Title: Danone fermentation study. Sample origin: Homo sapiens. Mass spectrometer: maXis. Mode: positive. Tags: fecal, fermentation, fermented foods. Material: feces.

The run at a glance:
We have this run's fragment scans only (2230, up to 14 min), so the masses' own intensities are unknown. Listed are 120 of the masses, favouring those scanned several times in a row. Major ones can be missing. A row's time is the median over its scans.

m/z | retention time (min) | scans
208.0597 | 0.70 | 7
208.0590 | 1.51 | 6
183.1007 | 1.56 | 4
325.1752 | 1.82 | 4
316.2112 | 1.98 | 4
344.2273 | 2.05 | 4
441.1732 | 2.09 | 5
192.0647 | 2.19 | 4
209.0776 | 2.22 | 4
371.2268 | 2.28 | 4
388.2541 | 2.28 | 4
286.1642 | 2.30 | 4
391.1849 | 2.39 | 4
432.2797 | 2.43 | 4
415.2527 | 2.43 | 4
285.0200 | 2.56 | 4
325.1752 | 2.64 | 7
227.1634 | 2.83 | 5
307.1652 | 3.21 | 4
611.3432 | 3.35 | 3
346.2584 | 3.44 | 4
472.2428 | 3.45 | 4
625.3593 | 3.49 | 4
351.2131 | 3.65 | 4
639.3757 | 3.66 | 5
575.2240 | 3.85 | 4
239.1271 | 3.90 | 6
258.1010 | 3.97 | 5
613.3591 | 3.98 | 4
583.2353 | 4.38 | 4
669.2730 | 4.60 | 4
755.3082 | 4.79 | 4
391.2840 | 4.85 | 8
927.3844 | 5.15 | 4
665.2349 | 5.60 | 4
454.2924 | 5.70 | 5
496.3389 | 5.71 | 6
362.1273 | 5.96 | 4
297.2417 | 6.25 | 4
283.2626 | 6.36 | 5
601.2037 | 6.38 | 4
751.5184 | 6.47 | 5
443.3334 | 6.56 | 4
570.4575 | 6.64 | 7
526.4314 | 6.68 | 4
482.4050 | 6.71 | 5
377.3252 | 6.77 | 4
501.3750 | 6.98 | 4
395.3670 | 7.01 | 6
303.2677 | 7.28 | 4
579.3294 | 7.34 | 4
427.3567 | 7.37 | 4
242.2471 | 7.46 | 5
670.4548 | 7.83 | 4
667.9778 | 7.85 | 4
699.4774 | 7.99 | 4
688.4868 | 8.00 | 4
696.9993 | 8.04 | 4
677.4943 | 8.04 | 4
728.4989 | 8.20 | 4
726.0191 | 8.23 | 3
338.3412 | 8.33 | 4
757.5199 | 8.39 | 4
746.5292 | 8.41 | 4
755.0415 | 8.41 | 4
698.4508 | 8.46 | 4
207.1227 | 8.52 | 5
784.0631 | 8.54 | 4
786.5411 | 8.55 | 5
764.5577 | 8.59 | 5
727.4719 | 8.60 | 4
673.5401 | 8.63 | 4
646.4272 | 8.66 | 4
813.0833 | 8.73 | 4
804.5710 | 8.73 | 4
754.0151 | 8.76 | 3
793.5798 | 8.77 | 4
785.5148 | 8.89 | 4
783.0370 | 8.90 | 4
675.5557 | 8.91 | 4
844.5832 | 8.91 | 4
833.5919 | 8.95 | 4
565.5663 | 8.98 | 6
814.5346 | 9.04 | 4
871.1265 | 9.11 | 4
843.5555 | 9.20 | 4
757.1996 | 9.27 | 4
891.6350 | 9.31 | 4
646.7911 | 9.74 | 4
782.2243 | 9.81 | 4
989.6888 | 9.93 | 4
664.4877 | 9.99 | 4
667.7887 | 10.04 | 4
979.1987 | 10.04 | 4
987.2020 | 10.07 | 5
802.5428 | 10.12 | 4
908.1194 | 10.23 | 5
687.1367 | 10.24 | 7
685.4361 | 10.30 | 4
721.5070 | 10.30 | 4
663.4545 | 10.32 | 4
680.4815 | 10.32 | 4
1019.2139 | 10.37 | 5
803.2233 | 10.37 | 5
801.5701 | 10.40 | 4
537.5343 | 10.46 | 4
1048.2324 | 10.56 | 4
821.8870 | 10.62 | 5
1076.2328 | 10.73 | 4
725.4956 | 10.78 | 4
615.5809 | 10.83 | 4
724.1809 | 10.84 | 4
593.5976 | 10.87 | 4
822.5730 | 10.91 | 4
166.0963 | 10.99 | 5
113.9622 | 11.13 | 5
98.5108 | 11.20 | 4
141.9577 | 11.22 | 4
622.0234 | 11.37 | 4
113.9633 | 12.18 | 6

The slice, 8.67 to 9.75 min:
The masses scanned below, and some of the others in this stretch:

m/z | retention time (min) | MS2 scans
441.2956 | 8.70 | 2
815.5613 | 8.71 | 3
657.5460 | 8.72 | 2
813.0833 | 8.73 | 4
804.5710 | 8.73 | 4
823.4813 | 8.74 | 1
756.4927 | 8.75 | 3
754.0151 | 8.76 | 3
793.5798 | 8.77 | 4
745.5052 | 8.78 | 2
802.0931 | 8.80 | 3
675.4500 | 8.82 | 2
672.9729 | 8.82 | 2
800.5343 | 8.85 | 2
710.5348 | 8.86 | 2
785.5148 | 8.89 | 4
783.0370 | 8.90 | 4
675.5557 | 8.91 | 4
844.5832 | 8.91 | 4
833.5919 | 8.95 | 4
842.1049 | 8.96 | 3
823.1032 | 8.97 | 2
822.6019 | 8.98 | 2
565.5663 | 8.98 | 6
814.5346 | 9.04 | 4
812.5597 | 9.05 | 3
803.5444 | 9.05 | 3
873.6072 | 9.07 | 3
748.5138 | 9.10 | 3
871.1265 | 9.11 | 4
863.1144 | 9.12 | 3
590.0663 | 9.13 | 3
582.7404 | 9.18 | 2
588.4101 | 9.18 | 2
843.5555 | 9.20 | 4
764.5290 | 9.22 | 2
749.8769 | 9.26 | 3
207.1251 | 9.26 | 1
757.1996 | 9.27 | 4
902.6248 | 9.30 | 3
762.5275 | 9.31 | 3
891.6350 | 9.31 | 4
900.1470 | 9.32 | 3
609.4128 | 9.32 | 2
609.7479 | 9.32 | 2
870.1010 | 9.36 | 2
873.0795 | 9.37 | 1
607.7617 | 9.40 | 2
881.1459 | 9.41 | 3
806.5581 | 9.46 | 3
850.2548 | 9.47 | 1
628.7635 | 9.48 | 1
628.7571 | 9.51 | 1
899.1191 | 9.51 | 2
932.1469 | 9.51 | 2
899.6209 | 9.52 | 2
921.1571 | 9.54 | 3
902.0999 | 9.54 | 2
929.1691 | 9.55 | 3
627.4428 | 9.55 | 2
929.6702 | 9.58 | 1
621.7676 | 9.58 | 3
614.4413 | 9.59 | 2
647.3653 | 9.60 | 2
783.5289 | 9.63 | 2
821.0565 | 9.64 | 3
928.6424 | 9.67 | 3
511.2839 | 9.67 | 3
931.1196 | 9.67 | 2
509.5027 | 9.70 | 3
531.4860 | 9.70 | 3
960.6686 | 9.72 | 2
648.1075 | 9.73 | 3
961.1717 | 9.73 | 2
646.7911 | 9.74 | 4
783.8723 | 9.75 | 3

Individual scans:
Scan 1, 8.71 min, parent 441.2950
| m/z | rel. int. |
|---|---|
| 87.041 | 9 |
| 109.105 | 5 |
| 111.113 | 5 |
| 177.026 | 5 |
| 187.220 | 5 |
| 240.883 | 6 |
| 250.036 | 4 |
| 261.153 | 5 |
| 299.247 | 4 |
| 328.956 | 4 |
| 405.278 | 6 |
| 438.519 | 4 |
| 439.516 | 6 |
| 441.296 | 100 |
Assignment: Tentative composition C26H42NaO4+. This scan alone may not settle the call.

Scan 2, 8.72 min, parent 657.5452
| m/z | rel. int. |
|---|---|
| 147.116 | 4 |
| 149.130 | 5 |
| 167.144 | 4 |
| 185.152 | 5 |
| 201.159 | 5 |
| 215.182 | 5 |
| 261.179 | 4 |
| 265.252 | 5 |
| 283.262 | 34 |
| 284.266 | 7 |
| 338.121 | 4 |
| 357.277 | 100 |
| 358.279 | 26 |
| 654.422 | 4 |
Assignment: Likely formula C42H72O5 ([M+H]+, ion C42H73O5+). Likely class: Steroids and steroid derivatives. This scan alone may not settle the call.
Annotated peaks:
147.116 = C11H15+
149.130 = C11H17+
185.152 = C11H21O2+
265.252 = C18H33O+
283.262 = C18H35O2+
357.277 = C24H37O2+
Chance of each structure for C42H72O5 [M+H]+:
CCCCCCCCC=CCCCCCCCC(=O)OC1CCC2(C)C(CCC3C2CC(O)C2(C)C(C(C)CCC(=O)O)CCC32)C1 23%
CCCCCCCCC=CCCCCCCCC(=O)OC1CCC2(C)C(C1)CC(O)C1C2CCC2(C)C(C(C)CCC(=O)O)CCC12 (in silico) 6%
CCCCCCCCC=CCCCCCCCC(=O)OC1CC2CC(O)CCC2(C)C2CCC3(C)C(C(C)CCC(=O)O)CCC3C12 3%
something else 68%

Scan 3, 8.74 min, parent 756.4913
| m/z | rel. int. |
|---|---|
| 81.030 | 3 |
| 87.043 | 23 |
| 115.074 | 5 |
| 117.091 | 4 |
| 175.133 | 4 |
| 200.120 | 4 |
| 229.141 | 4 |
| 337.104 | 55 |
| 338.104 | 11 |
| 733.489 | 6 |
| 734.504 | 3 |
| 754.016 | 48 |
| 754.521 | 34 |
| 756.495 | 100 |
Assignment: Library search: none. No confident formula. By mass alone: 117.091 C6H13O2+, 87.043 C4H7O2+.

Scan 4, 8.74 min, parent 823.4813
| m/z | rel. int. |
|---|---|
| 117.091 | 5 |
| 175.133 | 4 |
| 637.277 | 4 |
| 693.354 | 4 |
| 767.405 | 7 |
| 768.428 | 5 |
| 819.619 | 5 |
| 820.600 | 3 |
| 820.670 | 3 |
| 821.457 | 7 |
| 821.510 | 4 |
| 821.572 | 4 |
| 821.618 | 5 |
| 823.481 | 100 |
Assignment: Tentative composition C42H72NaO14+. This scan alone may not settle the call.

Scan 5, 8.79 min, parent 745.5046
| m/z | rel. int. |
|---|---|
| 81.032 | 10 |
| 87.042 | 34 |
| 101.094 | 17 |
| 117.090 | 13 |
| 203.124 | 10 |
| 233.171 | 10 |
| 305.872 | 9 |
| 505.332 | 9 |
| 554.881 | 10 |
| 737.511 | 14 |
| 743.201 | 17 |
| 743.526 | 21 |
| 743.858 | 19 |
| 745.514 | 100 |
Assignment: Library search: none. No confident formula. By mass alone: 87.042 C4H7O2+.

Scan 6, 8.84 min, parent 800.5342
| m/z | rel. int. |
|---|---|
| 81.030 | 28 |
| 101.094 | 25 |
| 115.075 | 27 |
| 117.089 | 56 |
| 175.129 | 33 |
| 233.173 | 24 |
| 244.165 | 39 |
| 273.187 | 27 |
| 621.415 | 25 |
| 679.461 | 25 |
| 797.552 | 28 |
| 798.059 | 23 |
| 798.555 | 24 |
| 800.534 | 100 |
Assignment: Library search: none. No confident formula.

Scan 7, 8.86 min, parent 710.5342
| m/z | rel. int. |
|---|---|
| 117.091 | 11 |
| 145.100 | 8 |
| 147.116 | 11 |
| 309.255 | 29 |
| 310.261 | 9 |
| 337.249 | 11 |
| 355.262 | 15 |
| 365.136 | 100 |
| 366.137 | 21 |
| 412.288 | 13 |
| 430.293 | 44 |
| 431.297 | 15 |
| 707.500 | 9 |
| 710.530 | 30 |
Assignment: Likely formula C44H71NO6 ([M+H]+, ion C44H72NO6+). Likely class: Steroids and steroid derivatives.
Annotated peaks:
117.091 = C6H13O2+
145.100 = C11H13+
147.116 = C11H15+
309.255 = C23H33+
337.249 = C24H33O+
355.262 = C24H35O2+
365.136 = C22H21O5+
430.293 = C26H40NO4+
710.530 = precursor
Chance of each structure for C44H71NO6 [M+H]+:
CCCCCC=CCC=CCCCCCCCC(=O)OC1CCC2(C)C(CCC3C2CC(=O)C2(C)C(C(C)CCC(=O)NCC(=O)O)CCC32)C1 (in silico) 17%
something else 83%

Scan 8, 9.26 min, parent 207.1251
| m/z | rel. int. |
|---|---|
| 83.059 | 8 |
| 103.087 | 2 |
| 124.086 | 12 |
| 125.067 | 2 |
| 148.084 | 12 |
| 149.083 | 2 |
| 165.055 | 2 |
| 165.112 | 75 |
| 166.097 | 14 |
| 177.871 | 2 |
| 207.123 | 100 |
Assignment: Likely formula C10H14N4O ([M+H]+, ion C10H15N4O+).
Annotated peaks:
83.059 = C4H7N2+
124.086 = C6H10N3+ (C4H5NO lost)
165.112 = C8H13N4+ (C2H2O lost)
166.097 = C8H12N3O+ (C2H3N lost)
207.123 = precursor

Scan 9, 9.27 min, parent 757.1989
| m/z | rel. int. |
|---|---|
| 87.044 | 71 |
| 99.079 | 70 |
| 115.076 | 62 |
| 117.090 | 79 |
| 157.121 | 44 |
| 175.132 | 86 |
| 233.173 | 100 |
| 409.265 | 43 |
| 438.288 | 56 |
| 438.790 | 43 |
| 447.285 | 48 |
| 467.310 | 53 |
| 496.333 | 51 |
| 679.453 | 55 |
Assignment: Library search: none. No confident formula. By mass alone: 115.076 C6H11O2+, 87.044 C4H7O2+.

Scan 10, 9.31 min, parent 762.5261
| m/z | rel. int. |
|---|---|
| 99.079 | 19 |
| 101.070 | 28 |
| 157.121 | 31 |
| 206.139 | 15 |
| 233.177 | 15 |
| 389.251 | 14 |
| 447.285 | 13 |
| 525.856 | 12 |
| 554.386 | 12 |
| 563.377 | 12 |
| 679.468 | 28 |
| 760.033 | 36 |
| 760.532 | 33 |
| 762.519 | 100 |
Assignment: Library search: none. No confident formula. By mass alone: 101.070 C4H9N2O+.

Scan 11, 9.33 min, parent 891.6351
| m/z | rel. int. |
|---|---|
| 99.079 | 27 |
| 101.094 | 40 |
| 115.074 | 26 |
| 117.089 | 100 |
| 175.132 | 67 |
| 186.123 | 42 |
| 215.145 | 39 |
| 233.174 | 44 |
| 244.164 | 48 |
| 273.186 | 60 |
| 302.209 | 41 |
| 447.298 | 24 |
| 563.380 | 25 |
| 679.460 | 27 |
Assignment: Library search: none. No confident formula.

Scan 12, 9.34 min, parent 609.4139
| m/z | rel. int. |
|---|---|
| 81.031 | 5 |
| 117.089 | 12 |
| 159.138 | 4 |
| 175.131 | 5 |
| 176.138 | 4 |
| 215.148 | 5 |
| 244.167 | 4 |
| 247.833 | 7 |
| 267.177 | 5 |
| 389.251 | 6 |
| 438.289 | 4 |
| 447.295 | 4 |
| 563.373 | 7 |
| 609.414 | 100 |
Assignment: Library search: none. No confident formula. By mass alone: 159.138 C9H19O2+.

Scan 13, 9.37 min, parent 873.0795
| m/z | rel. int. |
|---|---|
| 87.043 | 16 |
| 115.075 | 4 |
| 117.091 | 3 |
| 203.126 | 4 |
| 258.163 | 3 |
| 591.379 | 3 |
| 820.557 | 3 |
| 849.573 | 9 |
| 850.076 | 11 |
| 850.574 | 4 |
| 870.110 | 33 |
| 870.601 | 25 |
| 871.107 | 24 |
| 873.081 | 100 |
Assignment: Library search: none. No confident formula. By mass alone: 117.091 C6H13O2+, 87.043 C4H7O2+.

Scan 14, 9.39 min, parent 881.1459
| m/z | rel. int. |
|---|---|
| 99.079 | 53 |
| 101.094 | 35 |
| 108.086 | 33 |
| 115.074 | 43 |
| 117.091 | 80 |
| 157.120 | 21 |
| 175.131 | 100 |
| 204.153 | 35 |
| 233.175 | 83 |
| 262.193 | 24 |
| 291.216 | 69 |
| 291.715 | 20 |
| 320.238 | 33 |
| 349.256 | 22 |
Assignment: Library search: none. No confident formula. By mass alone: 117.091 C6H13O2+.

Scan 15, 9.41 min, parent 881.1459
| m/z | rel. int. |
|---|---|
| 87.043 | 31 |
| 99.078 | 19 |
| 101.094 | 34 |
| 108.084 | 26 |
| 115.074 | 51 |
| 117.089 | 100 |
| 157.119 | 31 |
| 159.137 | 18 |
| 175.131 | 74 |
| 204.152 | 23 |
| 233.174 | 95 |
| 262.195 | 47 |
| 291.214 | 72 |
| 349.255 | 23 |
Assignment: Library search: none. No confident formula. By mass alone: 87.043 C4H7O2+.

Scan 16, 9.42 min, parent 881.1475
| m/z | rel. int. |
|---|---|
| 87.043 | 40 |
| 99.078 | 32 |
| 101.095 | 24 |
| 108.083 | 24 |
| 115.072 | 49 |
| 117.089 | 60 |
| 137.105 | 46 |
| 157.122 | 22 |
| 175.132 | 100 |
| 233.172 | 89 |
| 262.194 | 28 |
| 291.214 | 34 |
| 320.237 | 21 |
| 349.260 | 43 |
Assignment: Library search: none. No confident formula. By mass alone: 157.122 C9H17O2+, 87.043 C4H7O2+.

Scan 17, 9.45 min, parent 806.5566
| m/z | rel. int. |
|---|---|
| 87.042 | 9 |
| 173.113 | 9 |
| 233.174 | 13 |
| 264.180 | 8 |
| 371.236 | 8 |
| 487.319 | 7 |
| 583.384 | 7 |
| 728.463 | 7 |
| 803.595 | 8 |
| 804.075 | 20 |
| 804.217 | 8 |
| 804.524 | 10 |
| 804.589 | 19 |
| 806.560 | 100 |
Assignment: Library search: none. No confident formula. By mass alone: 87.042 C4H7O2+.

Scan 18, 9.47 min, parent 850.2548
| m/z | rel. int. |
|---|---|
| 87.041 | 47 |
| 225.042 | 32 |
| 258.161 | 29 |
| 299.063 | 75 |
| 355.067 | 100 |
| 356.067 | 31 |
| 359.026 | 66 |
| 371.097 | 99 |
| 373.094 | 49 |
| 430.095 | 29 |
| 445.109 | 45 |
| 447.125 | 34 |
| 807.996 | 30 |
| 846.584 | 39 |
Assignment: Likely siloxane background ion. This scan alone may not settle the call.

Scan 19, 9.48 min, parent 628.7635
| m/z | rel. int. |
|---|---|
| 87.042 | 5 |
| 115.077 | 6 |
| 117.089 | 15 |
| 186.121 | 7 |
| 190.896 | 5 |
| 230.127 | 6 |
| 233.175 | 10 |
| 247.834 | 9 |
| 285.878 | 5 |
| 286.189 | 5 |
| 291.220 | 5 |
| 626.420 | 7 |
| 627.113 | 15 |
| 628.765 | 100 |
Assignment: Likely inorganic or metal-containing ion. This scan alone may not settle the call.

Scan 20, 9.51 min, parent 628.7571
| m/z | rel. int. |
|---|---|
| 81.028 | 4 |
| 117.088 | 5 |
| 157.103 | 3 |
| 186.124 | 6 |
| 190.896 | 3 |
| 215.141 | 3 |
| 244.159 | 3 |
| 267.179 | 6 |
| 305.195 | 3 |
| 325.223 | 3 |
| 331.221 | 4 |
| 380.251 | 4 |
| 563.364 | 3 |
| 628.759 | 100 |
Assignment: Likely inorganic or metal-containing ion. This scan alone may not settle the call.

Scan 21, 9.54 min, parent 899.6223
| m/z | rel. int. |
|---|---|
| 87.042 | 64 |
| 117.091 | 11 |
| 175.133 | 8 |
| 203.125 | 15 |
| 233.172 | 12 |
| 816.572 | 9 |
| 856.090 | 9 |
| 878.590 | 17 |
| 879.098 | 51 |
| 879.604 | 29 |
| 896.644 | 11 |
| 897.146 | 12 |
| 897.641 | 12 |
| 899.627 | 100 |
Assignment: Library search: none. No confident formula. By mass alone: 117.091 C6H13O2+.

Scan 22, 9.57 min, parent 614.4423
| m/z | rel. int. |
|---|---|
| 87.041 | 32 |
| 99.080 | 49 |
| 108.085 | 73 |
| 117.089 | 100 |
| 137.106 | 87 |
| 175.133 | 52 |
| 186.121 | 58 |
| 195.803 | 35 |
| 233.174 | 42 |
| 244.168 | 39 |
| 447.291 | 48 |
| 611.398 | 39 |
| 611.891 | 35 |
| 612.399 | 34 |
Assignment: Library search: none. No confident formula.

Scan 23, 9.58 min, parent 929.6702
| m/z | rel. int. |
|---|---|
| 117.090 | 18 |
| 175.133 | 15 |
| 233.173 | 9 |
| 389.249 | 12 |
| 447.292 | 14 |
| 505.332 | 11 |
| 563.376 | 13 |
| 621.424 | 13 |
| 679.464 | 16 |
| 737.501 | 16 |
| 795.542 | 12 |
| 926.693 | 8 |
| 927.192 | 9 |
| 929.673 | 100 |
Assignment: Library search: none. No confident formula.

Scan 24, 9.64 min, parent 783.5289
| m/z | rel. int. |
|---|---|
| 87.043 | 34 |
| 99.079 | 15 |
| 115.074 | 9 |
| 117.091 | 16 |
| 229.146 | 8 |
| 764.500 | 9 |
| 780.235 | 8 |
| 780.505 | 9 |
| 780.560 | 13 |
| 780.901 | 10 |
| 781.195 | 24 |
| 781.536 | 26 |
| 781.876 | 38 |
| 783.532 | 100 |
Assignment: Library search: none. No confident formula. By mass alone: 117.091 C6H13O2+, 87.043 C4H7O2+.

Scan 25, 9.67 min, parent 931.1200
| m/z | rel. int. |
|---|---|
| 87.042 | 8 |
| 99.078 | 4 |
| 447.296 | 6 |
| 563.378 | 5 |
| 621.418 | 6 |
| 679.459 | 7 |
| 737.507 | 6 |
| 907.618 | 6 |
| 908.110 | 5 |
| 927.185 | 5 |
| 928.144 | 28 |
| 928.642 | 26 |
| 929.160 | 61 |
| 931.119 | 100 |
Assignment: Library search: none. No confident formula. By mass alone: 87.042 C4H7O2+.

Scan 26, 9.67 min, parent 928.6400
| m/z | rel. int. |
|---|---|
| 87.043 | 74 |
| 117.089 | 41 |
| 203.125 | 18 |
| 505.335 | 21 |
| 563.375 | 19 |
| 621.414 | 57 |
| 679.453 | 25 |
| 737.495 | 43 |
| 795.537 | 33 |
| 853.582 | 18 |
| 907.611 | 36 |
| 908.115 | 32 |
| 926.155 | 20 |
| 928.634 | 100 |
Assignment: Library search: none. No confident formula. By mass alone: 87.043 C4H7O2+.

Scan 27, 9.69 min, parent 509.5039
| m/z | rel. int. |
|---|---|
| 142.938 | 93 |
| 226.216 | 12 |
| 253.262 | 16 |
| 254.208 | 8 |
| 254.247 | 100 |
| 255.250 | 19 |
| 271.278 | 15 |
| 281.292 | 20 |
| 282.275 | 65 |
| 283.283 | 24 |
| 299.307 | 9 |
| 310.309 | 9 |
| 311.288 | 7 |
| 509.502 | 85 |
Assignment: [M+H]+ of C32H64N2O2; a weak lead is N-[2-(tetradecanoylamino)ethyl]hexadecanamide, CCCCCCCCCCCCCCCC(=O)NCCNC(=O)CCCCCCCCCCCCC or something close to it.
Annotated peaks:
226.216 = C14H28NO+
253.262 = C16H33N2+
254.247 = C16H32NO+
281.292 = C18H37N2+
282.275 = C18H36NO+
310.309 = C20H40NO+
509.502 = precursor

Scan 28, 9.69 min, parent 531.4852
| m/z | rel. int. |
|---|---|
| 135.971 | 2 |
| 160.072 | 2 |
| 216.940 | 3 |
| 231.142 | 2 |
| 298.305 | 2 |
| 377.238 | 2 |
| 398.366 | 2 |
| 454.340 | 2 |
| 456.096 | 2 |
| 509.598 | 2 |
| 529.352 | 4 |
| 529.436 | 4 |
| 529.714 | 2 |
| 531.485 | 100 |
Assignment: Appears at about the same time as scan 27, and the two masses fit one molecule, C32H64N2O2, as [M+H]+ there and [M+Na]+ here. That would make the ion C32H64N2NaO2+.

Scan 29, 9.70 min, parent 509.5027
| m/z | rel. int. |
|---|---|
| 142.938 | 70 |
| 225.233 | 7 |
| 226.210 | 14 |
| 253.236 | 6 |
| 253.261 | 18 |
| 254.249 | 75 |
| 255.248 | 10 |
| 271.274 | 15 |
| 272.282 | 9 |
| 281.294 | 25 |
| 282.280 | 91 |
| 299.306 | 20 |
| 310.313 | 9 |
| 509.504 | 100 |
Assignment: Ion formula C32H65N2O2+; adduct and structure open. This scan alone may not settle the call.

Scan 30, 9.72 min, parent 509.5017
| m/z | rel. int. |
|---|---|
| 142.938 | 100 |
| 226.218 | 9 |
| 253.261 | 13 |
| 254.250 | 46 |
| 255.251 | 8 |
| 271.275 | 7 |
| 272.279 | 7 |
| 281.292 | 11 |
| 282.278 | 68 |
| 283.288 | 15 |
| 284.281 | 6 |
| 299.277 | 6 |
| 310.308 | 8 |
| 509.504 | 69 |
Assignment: Ion formula C32H65N2O2+; adduct and structure open. This scan alone may not settle the call.

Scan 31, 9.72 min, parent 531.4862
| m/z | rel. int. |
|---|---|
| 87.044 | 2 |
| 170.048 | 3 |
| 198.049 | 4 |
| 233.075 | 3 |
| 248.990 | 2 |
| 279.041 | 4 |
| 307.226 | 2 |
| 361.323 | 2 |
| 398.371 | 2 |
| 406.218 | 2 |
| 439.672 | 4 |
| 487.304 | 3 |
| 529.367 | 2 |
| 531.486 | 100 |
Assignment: Comes out with scan 27, and together they fit one molecule, C32H64N2O2, as [M+H]+ there and [M+Na]+ here. So this ion is probably C32H64N2NaO2+.

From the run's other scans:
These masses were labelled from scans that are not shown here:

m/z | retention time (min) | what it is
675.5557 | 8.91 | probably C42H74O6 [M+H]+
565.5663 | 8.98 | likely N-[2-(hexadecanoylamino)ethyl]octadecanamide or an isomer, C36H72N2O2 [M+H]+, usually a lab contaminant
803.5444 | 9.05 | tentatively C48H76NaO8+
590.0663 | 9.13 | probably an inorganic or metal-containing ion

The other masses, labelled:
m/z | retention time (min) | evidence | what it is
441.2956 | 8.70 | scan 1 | tentatively C26H42NaO4+
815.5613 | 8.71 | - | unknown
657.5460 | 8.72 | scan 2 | probably C42H72O5 [M+H]+
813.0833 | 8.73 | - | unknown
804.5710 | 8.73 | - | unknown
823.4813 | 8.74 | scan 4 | tentatively C42H72NaO14+
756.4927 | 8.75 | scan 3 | unknown
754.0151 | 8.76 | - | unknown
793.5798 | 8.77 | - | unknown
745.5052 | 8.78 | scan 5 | unknown
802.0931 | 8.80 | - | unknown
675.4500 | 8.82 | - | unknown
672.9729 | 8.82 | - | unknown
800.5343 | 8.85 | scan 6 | unknown
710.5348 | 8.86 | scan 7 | probably C44H71NO6 [M+H]+
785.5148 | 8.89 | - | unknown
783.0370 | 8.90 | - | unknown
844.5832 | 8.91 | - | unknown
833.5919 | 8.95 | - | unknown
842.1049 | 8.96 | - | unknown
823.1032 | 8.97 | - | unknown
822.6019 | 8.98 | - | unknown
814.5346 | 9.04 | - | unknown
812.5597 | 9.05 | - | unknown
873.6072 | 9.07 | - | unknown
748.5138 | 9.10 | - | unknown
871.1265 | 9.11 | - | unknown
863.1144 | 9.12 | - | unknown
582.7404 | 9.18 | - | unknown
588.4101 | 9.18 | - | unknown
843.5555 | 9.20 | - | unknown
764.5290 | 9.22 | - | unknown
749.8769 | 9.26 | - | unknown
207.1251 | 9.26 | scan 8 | probably C10H14N4O [M+H]+
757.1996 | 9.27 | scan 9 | unknown
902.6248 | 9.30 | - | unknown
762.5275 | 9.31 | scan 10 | unknown
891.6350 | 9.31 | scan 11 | unknown
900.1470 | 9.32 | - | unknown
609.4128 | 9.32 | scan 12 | unknown
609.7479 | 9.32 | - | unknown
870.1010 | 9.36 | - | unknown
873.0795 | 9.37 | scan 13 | unknown
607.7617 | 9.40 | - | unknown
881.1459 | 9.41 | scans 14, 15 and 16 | unknown
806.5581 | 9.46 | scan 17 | unknown
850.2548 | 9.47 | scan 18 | probably a siloxane background ion
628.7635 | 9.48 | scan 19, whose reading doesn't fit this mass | unknown
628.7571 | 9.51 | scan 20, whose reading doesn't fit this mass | unknown
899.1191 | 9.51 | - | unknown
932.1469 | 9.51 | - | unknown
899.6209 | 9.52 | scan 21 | unknown
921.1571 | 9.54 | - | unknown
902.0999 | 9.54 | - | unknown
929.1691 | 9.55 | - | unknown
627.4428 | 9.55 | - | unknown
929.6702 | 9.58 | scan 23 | unknown
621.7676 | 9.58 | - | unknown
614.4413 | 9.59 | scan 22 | unknown
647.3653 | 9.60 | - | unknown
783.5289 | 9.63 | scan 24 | unknown
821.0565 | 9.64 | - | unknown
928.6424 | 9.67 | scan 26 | unknown
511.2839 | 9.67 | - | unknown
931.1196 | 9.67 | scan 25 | unknown
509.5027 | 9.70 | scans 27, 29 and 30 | tentatively N-[2-(tetradecanoylamino)ethyl]hexadecanamide or an isomer, C32H64N2O2 [M+H]+, usually a lab contaminant
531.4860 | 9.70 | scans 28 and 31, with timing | probably [M+Na]+ of the molecule that gives 509.5027 (C32H64N2O2), usually a lab contaminant
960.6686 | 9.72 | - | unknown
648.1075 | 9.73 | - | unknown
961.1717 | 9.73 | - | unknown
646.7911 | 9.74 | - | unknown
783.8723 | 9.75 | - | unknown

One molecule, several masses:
- At 9.70 min, 2 masses probably come from one molecule, tentatively N-[2-(tetradecanoylamino)ethyl]hexadecanamide or an isomer (C32H64N2O2), usually a lab contaminant: 509.5027 [M+H]+ and 531.4860 [M+Na]+.